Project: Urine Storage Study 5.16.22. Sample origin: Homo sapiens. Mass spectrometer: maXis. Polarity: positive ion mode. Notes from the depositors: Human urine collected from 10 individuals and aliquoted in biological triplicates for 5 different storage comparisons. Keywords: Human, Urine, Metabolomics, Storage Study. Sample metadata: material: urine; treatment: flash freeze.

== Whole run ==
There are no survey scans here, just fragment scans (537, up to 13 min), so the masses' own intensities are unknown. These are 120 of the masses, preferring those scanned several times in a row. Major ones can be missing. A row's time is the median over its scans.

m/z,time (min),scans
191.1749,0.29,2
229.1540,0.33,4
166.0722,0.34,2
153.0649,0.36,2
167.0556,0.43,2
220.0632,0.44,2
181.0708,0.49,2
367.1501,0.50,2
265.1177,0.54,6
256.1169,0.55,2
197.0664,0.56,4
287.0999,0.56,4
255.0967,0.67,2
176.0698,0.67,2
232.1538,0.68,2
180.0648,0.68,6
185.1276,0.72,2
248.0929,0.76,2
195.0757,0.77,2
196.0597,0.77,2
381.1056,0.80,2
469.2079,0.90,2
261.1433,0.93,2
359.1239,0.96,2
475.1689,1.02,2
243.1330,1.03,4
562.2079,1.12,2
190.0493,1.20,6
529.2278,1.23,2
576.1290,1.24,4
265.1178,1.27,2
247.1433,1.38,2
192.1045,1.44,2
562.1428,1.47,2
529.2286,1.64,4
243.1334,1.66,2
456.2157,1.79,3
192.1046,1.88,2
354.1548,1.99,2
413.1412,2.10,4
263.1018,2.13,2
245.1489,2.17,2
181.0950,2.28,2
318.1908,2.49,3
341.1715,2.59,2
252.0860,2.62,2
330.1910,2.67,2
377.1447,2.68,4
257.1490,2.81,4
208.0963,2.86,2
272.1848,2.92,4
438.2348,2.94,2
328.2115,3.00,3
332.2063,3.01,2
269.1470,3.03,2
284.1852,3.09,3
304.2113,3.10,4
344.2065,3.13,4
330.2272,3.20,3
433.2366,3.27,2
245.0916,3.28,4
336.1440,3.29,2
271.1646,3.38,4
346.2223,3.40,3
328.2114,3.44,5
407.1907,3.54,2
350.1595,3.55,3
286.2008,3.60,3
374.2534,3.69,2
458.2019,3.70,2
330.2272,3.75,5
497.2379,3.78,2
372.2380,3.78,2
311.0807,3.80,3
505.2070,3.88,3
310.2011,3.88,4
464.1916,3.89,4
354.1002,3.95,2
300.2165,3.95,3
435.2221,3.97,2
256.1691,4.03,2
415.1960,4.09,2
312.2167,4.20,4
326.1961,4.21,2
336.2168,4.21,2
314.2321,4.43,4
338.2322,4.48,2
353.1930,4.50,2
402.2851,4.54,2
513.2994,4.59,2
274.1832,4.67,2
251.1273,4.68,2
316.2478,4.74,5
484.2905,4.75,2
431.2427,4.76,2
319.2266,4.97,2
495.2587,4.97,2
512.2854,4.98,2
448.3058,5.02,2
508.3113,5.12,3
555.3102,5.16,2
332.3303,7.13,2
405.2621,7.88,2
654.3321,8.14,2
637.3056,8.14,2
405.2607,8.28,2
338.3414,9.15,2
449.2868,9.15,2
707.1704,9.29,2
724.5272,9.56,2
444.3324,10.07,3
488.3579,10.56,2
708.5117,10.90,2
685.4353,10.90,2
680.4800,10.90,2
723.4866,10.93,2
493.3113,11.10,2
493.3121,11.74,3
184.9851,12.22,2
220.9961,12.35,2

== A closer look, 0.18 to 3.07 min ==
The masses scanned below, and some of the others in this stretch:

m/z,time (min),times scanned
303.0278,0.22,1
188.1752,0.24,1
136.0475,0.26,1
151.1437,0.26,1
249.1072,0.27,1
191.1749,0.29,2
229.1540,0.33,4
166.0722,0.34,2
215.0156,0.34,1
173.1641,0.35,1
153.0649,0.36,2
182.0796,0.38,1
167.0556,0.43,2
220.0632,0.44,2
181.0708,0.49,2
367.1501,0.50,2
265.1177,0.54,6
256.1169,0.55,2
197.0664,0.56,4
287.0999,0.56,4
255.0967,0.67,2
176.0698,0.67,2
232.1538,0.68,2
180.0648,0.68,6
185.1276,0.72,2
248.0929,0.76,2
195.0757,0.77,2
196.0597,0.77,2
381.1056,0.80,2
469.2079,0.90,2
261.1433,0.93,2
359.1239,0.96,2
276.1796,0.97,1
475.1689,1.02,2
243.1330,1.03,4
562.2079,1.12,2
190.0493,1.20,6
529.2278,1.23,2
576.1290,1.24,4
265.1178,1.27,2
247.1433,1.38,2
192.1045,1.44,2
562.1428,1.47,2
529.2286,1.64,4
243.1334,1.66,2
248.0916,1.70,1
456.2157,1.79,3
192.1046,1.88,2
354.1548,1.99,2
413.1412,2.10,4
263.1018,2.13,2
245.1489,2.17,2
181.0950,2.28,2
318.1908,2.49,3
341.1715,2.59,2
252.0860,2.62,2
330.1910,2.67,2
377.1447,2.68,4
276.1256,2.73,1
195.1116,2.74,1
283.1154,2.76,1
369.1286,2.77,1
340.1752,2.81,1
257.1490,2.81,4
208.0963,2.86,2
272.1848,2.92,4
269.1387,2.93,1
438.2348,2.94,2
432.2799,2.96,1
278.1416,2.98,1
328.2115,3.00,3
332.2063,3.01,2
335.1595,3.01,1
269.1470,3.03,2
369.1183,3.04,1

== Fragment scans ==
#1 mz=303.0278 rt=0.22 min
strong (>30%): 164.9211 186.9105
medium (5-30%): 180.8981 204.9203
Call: Likely inorganic or metal-containing ion. Estimated probability 0.80.

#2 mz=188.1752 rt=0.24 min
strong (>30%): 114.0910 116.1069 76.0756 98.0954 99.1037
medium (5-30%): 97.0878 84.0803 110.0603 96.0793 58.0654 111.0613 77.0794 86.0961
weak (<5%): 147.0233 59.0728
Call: Tentative composition C9H22N3O+. The call may need more than this one scan. Estimated probability 0.69.
Assigned peaks:
116.1069 C6H14NO+ (C3H8N2 lost)
114.0910 C6H12NO+ (C3H10N2 lost)
98.0954 C6H12N+ (C3H10N2O lost)
96.0793 C6H10N+
86.0961 C5H12N+
84.0803 C5H10N+
76.0756 C3H10NO+
58.0654 C3H8N+

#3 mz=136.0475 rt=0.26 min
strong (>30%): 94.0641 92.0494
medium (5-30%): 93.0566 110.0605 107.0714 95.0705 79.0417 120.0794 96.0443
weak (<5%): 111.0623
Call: No formula scored well. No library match.

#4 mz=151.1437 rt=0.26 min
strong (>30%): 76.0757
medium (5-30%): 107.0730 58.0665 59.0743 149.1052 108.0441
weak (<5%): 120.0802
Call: Tentative composition C6H19N2O2+. The call may need more than this one scan. Estimated probability 0.84.
Assigned peaks:
76.0757 C3H10NO+ (C3H9NO lost)

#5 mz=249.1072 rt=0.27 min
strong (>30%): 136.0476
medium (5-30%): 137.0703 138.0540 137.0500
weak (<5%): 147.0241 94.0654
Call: Ion formula C8H14N6NaO2+; adduct and structure open. This ion alone may not settle the call. Estimated probability 0.93.
Assigned peaks:
136.0476 C4H7N3NaO+

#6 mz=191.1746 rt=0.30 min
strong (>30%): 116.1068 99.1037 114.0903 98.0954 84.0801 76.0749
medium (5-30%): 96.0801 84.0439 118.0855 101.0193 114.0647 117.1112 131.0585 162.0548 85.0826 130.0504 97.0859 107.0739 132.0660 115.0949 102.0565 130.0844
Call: Tentative composition C9H23N2O2+. This ion alone may not settle the call. Estimated probability 0.74.
Assigned peaks:
118.0855 C5H12NO2+ (C4H11N lost)
116.1068 C6H14NO+ (C3H9NO lost)
114.0903 C6H12NO+
98.0954 C6H12N+
96.0801 C6H10N+
84.0801 C5H10N+
84.0439 C4H6NO+
76.0749 C3H10NO+

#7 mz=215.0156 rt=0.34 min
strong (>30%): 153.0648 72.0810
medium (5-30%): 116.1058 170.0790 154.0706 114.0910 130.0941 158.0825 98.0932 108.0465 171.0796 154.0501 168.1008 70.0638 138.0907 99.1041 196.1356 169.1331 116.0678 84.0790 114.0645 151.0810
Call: No formula scored well. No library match.

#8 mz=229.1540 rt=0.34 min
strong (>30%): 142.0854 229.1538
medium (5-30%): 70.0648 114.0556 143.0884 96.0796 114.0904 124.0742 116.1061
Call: [M]+ of C11H21N2O3; best candidate, uncertain: Tmap, CC(C(=O)N1CCCC1C(=O)[O-])[N+](C)(C)C. Estimated probability 0.68.
Candidates, with the chance of each:
Tmap, CC(C(=O)N1CCCC1C(=O)[O-])[N+](C)(C)C as [M]+ (0.68)
C[N+](C)(C)CCC(=O)N1CCCC1C(=O)O as [M]+ (in silico) (0.03)
something else (0.29)
Assigned peaks:
229.1538 precursor
142.0854 C7H12NO2+ (C4H9NO lost)
124.0742 C7H10NO+
116.1061 C6H14NO+
114.0904 C6H12NO+
96.0796 C6H10N+
70.0648 C4H8N+

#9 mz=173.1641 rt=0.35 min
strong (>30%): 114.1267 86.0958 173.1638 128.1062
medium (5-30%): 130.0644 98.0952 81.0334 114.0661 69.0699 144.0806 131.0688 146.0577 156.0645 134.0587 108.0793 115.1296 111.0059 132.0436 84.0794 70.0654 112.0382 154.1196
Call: Ion formula C9H21N2O+; adduct and structure open. Estimated probability 0.99.
Assigned peaks:
173.1638 precursor
128.1062 C7H14NO+ (C2H7N lost)
114.1267 C7H16N+ (C2H5NO lost)
98.0952 C6H12N+ (C3H9NO lost)
86.0958 C5H12N+ (C4H9NO lost)
84.0794 C5H10N+ (C4H11NO lost)
81.0334 C5H5O+
70.0654 C4H8N+
69.0699 C5H9+

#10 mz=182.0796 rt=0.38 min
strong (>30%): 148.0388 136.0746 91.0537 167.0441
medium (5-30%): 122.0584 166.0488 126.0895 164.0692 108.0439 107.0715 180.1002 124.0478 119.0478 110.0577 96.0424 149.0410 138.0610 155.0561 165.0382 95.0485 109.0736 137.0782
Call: Tentative composition C7H13NNaO3+. The call may need more than this one scan.

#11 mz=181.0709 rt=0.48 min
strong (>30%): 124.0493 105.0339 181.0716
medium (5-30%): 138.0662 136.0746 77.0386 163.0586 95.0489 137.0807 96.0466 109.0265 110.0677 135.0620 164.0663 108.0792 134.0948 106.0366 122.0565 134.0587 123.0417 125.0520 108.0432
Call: Likely formula C7H8N4O2 ([M+H]+, ion C7H9N4O2+). Estimated probability 0.95.
Candidates for C7H8N4O2 [M+H]+, with the chance of each:
Theophylline, Cn1c(=O)c2[nH]cnc2n(C)c1=O (0.11)
Paraxanthine, Cn1c(O)nc2ncn(C)c2c1=O (0.07)
something else (0.82)
Assigned peaks:
181.0716 precursor
138.0662 C6H8N3O+ (HNCO lost)
137.0807 C6H9N4+ (CO2 lost)
124.0493 C5H6N3O+ (C2H3NO lost)
108.0432 C6H6NO+ (CH3N3O lost)

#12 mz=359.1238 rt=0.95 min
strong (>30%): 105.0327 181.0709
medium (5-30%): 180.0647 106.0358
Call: Ion formula C18H19N2O6+; adduct and structure open. Estimated probability 1.00. Class: Benzene and substituted derivatives.
Assigned peaks:
180.0647 C9H10NO3+
105.0327 C7H5O+

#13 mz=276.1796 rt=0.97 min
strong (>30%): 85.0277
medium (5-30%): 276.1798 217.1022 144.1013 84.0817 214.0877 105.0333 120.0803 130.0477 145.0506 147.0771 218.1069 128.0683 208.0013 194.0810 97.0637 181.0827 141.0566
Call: Lipid: CAR 6:0;O (C13H25NO5, [M+H]+).
Assigned peaks:
276.1798 precursor
144.1013 C7H14NO2+
120.0803 C8H10N+
105.0333 C7H5O+
97.0637 C6H9O+
85.0277 C4H5O2+

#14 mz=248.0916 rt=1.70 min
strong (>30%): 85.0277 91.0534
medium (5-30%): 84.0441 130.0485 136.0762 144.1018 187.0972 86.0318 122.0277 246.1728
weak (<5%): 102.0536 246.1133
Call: Likely formula C13H13NO4 ([M+H]+, ion C13H14NO4+). Estimated probability 0.74.
Assigned peaks:
130.0485 C5H8NO3+
102.0536 C4H8NO2+
91.0534 C7H7+
85.0277 C4H5O2+
84.0441 C4H6NO+

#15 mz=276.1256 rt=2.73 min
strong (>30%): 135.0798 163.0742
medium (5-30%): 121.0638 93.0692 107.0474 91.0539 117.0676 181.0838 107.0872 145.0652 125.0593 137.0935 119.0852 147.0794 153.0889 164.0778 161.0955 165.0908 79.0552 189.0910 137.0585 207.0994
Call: Tentative composition C12H22NO4S+. Estimated probability 0.66.
Assigned peaks:
207.0994 C12H15O3+
165.0908 C10H13O2+
163.0742 C10H11O2+
161.0955 C11H13O+
147.0794 C10H11O+
137.0585 C8H9O2+
135.0798 C9H11O+
125.0593 C7H9O2+
121.0638 C8H9O+
119.0852 C9H11+
93.0692 C7H9+
91.0539 C7H7+

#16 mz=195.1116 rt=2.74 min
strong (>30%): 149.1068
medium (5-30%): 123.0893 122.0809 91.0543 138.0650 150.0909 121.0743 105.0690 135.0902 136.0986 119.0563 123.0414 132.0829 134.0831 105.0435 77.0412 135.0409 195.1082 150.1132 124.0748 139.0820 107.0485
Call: Likely formula C10H14N2O2 ([M+H]+, ion C10H15N2O2+). A better scan would help confirm this. Estimated probability 0.83.
Assigned peaks:
150.0909 C9H12NO+ (CH3NO lost)
149.1068 C9H13N2+ (CH2O2 lost)
135.0902 C8H11N2+ (C2H4O2 lost)
124.0748 C7H10NO+ (C3H5NO lost)
107.0485 C7H7O+ (C3H8N2O lost)
105.0690 C8H9+ (C2H6N2O2 lost)
105.0435 C6H5N2+ (C4H10O2 lost)
91.0543 C7H7+

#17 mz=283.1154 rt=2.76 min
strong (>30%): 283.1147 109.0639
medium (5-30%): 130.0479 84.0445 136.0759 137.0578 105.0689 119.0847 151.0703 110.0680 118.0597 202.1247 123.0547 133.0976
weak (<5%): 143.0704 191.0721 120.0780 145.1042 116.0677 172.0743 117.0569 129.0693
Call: Tentative composition C12H20NaO6+. This ion alone may not settle the call.

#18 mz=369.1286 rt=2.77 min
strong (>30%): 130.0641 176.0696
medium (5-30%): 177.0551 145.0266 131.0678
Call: Likely formula C16H17NO8 ([M+NH4]+, ion C16H21N2O8+). Estimated probability 0.78.
Candidates for C16H17NO8 [M+NH4]+, with the chance of each:
Indolylacetylglucuronide, O=C(Cc1c[nH]c2ccccc12)OC1OC(C(=O)O)C(O)C(O)C1O (0.13)
O=C(O)Cc1cn(C2OC(C(=O)O)C(O)C(O)C2O)c2ccccc12 (in silico) (0.04)
something else (0.83)
Assigned peaks:
176.0696 C10H10NO2+
145.0266 C9H5O2+
130.0641 C9H8N+

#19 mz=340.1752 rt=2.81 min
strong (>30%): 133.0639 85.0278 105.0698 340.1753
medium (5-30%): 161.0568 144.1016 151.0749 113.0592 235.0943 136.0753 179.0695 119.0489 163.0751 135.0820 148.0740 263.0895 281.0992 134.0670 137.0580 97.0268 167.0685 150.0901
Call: Tentatively the lipid CAR 10:4;O2 (C17H25NO6, [M+H]+). Estimated probability 0.54.
Assigned peaks:
340.1753 precursor
281.0992 C14H17O6+ (C3H9N lost)
263.0895 C14H15O5+
235.0943 C13H15O4+
179.0695 C10H11O3+
167.0685 C9H11O3+
163.0751 C10H11O2+
151.0749 C9H11O2+
150.0901 C9H12NO+
148.0740 C9H10NO+
144.1016 C7H14NO2+
137.0580 C8H9O2+
136.0753 C8H10NO+
133.0639 C9H9O+
119.0489 C8H7O+
113.0592 C6H9O2+
105.0698 C8H9+
97.0268 C5H5O2+
85.0278 C4H5O2+

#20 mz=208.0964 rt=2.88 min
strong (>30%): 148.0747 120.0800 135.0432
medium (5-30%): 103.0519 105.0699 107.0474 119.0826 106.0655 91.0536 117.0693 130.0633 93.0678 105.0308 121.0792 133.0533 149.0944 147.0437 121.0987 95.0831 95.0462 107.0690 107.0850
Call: Likely formula C11H13NO3 ([M+H]+, ion C11H14NO3+). Estimated probability 0.84.
Assigned peaks:
149.0944 C10H13O+ (CHNO2 lost)
148.0747 C9H10NO+ (C2H4O2 lost)
147.0437 C9H7O2+ (C2H7NO lost)
135.0432 C8H7O2+ (C3H7NO lost)
120.0800 C8H10N+ (C3H4O3 lost)
117.0693 C9H9+ (C2H5NO3 lost)
107.0850 C8H11+
105.0699 C8H9+
91.0536 C7H7+

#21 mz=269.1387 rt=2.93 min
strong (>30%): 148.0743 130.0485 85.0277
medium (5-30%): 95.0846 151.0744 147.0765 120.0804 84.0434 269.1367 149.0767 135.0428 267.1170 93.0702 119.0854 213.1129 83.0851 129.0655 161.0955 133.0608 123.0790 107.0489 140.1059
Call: By mass alone: 120.0804 C8H10N+, 119.0854 C9H11+, 107.0489 C7H7O+, 95.0846 C7H11+, 93.0702 C7H9+, 85.0277 C4H5O2+, 84.0434 C4H6NO+, 83.0851 C6H11+. Possible markers: 120.0804 (phenylalanine immonium). No formula scored well. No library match.

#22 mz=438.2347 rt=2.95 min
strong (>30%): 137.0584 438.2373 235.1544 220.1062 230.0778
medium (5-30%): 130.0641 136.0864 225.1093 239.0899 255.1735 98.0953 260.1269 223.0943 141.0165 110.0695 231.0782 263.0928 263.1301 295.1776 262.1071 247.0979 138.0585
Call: Neutral losses: C8H13NO5 to 235.1544. By mass alone: 130.0641 C9H8N+, 98.0953 C6H12N+. Possible markers: 130.0641 (indole methylene). No formula scored well. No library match.

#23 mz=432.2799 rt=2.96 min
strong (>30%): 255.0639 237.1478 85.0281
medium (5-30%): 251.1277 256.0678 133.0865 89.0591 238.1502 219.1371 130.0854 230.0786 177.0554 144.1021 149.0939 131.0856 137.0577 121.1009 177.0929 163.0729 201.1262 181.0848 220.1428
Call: Ion formula C18H42NO10+; adduct and structure open. A better scan would help confirm this.

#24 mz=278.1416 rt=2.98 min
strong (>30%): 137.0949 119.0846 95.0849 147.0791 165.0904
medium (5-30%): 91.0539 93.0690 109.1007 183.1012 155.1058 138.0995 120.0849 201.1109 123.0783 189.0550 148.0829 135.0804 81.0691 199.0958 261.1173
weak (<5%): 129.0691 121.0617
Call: Likely formula C12H20O4S ([M+NH4]+, ion C12H24NO4S+). Estimated probability 0.73.
Assigned peaks:
201.1109 C10H17O4+ (C2H7NS lost)
199.0958 C10H15O4+
183.1012 C10H15O3+
165.0904 C10H13O2+
155.1058 C9H15O2+
147.0791 C10H11O+
137.0949 C9H13O+
135.0804 C9H11O+
129.0691 C10H9+
119.0846 C9H11+
109.1007 C8H13+
95.0849 C7H11+
93.0690 C7H9+
91.0539 C7H7+
81.0691 C6H9+

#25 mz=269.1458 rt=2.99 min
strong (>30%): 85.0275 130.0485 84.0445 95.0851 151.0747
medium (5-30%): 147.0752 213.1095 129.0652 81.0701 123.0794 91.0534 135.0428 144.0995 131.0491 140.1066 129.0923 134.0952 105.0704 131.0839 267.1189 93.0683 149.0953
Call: By mass alone: 147.0752 C5H11N2O3+, 140.1066 C8H14NO+, 130.0485 C5H8NO3+, 129.0652 C5H9N2O2+, 95.0851 C7H11+, 85.0275 C4H5O2+, 84.0445 C4H6NO+, 81.0701 C6H9+. Possible markers: 84.0445 (glutamate or glutamine fragment). No formula scored well. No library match.

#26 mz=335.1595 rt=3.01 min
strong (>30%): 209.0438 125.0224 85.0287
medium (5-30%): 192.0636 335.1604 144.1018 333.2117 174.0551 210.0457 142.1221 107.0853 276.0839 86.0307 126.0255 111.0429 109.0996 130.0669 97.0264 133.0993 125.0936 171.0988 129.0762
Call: Tentative composition C17H23N2O5+. Estimated probability 0.61.
Candidates for C17H22N2O5 [M+H]+, with the chance of each:
C[N+](C)(C)CC(CC(=O)[O-])OC(=O)c1ccc(Cn2cccc2)o1 (in silico) (0.16)
something else (0.84)
Assigned peaks:
335.1604 precursor
276.0839 C14H14NO5+ (C3H9N lost)
209.0438 C10H9O5+
192.0636 C10H10NO3+
144.1018 C7H14NO2+
142.1221 C8H16NO+
125.0224 C6H5O3+
111.0429 C6H7O2+
109.0996 C8H13+
107.0853 C8H11+
85.0287 C4H5O2+

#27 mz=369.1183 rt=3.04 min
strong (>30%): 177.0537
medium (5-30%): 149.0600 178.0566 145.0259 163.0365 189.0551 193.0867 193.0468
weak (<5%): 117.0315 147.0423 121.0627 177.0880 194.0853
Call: [M+H]+ of C17H20O9; probably 3-O-Feruloylquinic acid, COc1cc(C=CC(=O)OC2CC(O)(C(=O)O)CC(O)C2O)ccc1O or a near isomer. A better scan would help confirm this. Estimated probability 0.70.
Candidates for C17H20O9 [M+H]+, with the chance of each:
3-O-Feruloylquinic acid, COc1cc(C=CC(=O)OC2CC(O)(C(=O)O)CC(O)C2O)ccc1O (0.46)
Methyl chlorogenate, COC(=O)C1(O)CC(O)C(O)C(OC(=O)C=Cc2ccc(O)c(O)c2)C1 (0.12)
COc1ccc(C=CC(=O)OC2CC(O)(C(=O)O)CC(O)C2O)cc1O (0.11)
COc1ccc(C=CC(=O)OC2C(O)CC(O)(C(=O)O)CC2O)cc1O (0.07)
something else (0.24)
Assigned peaks:
177.0537 C10H9O3+
147.0423 C9H7O2+

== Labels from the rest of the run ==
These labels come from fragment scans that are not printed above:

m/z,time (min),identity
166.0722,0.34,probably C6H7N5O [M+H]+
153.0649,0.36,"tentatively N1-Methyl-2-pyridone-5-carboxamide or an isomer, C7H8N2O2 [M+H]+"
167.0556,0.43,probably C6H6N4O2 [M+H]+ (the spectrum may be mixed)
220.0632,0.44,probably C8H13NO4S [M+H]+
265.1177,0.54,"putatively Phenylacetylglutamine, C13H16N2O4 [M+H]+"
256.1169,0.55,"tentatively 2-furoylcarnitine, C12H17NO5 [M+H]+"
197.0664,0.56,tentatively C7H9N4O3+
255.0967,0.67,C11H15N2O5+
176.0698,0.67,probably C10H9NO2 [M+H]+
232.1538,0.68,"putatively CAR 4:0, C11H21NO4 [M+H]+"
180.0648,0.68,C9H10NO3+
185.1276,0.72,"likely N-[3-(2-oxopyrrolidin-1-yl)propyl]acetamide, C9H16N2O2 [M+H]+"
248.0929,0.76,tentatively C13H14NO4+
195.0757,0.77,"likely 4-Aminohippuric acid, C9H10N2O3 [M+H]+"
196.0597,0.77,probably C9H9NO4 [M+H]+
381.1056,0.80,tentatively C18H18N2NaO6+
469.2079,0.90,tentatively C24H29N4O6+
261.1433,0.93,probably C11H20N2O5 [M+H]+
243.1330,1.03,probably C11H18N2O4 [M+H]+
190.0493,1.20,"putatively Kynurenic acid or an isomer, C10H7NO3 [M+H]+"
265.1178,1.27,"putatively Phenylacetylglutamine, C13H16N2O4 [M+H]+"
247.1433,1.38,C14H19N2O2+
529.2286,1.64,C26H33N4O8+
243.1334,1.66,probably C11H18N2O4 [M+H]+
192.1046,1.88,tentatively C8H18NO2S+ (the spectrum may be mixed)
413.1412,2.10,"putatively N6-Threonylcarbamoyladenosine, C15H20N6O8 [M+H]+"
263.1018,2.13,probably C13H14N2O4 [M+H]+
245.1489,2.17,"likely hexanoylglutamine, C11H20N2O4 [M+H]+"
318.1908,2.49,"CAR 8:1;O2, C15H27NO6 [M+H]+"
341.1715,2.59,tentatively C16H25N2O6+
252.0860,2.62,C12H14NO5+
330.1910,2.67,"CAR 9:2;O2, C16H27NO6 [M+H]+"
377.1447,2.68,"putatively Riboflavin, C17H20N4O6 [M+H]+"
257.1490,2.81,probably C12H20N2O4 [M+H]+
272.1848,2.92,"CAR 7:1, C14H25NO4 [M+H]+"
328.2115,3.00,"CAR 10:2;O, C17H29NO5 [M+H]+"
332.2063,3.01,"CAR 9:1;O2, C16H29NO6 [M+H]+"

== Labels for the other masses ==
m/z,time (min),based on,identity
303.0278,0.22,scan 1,probably an inorganic or metal-containing ion
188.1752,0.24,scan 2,tentatively C9H22N3O+
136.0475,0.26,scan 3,unlabelled
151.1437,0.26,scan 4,tentatively C6H19N2O2+
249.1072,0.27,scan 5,probably C8H14N6NaO2+
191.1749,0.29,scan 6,tentatively C9H23N2O2+
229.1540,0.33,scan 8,"tentatively Tmap, C11H21N2O3 [M]+"
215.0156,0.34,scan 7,unlabelled
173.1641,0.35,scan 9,C9H21N2O+
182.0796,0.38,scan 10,tentatively C7H13NNaO3+
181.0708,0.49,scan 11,probably C7H8N4O2 [M+H]+
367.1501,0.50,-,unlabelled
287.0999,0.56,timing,probably [M+Na]+ of the molecule that gives 265.1177 (putatively Phenylacetylglutamine)
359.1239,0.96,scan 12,C18H19N2O6+
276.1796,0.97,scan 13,"CAR 6:0;O, C13H25NO5 [M+H]+"
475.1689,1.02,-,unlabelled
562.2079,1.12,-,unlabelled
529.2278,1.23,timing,probably [2M+H]+ of the molecule that gives 265.1178 (putatively Phenylacetylglutamine)
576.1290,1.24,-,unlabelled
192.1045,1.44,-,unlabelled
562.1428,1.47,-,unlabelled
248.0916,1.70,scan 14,probably C13H13NO4 [M+H]+
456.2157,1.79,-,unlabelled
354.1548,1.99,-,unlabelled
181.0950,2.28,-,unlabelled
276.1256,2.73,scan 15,tentatively C12H22NO4S+
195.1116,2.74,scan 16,probably C10H14N2O2 [M+H]+
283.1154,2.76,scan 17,tentatively C12H20NaO6+
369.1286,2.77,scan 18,probably C16H17NO8 [M+NH4]+
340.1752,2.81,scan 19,"tentatively CAR 10:4;O2, C17H25NO6 [M+H]+"
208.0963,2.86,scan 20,probably C11H13NO3 [M+H]+
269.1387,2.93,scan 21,unlabelled
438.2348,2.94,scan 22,unlabelled
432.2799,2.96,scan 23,probably C18H42NO10+
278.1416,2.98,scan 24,probably C12H20O4S [M+NH4]+
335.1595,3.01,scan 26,tentatively C17H23N2O5+
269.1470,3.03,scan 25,unlabelled
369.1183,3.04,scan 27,"likely 3-O-Feruloylquinic acid or an isomer, C17H20O9 [M+H]+"

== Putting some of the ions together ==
- At 0.54 min, 2 masses probably come from one molecule, putatively Phenylacetylglutamine (C13H16N2O4): 265.1177 [M+H]+ and 287.0999 [M+Na]+.
- At 1.27 min, 2 masses probably come from one molecule, putatively Phenylacetylglutamine (C13H16N2O4): 265.1178 [M+H]+ and 529.2278 [2M+H]+.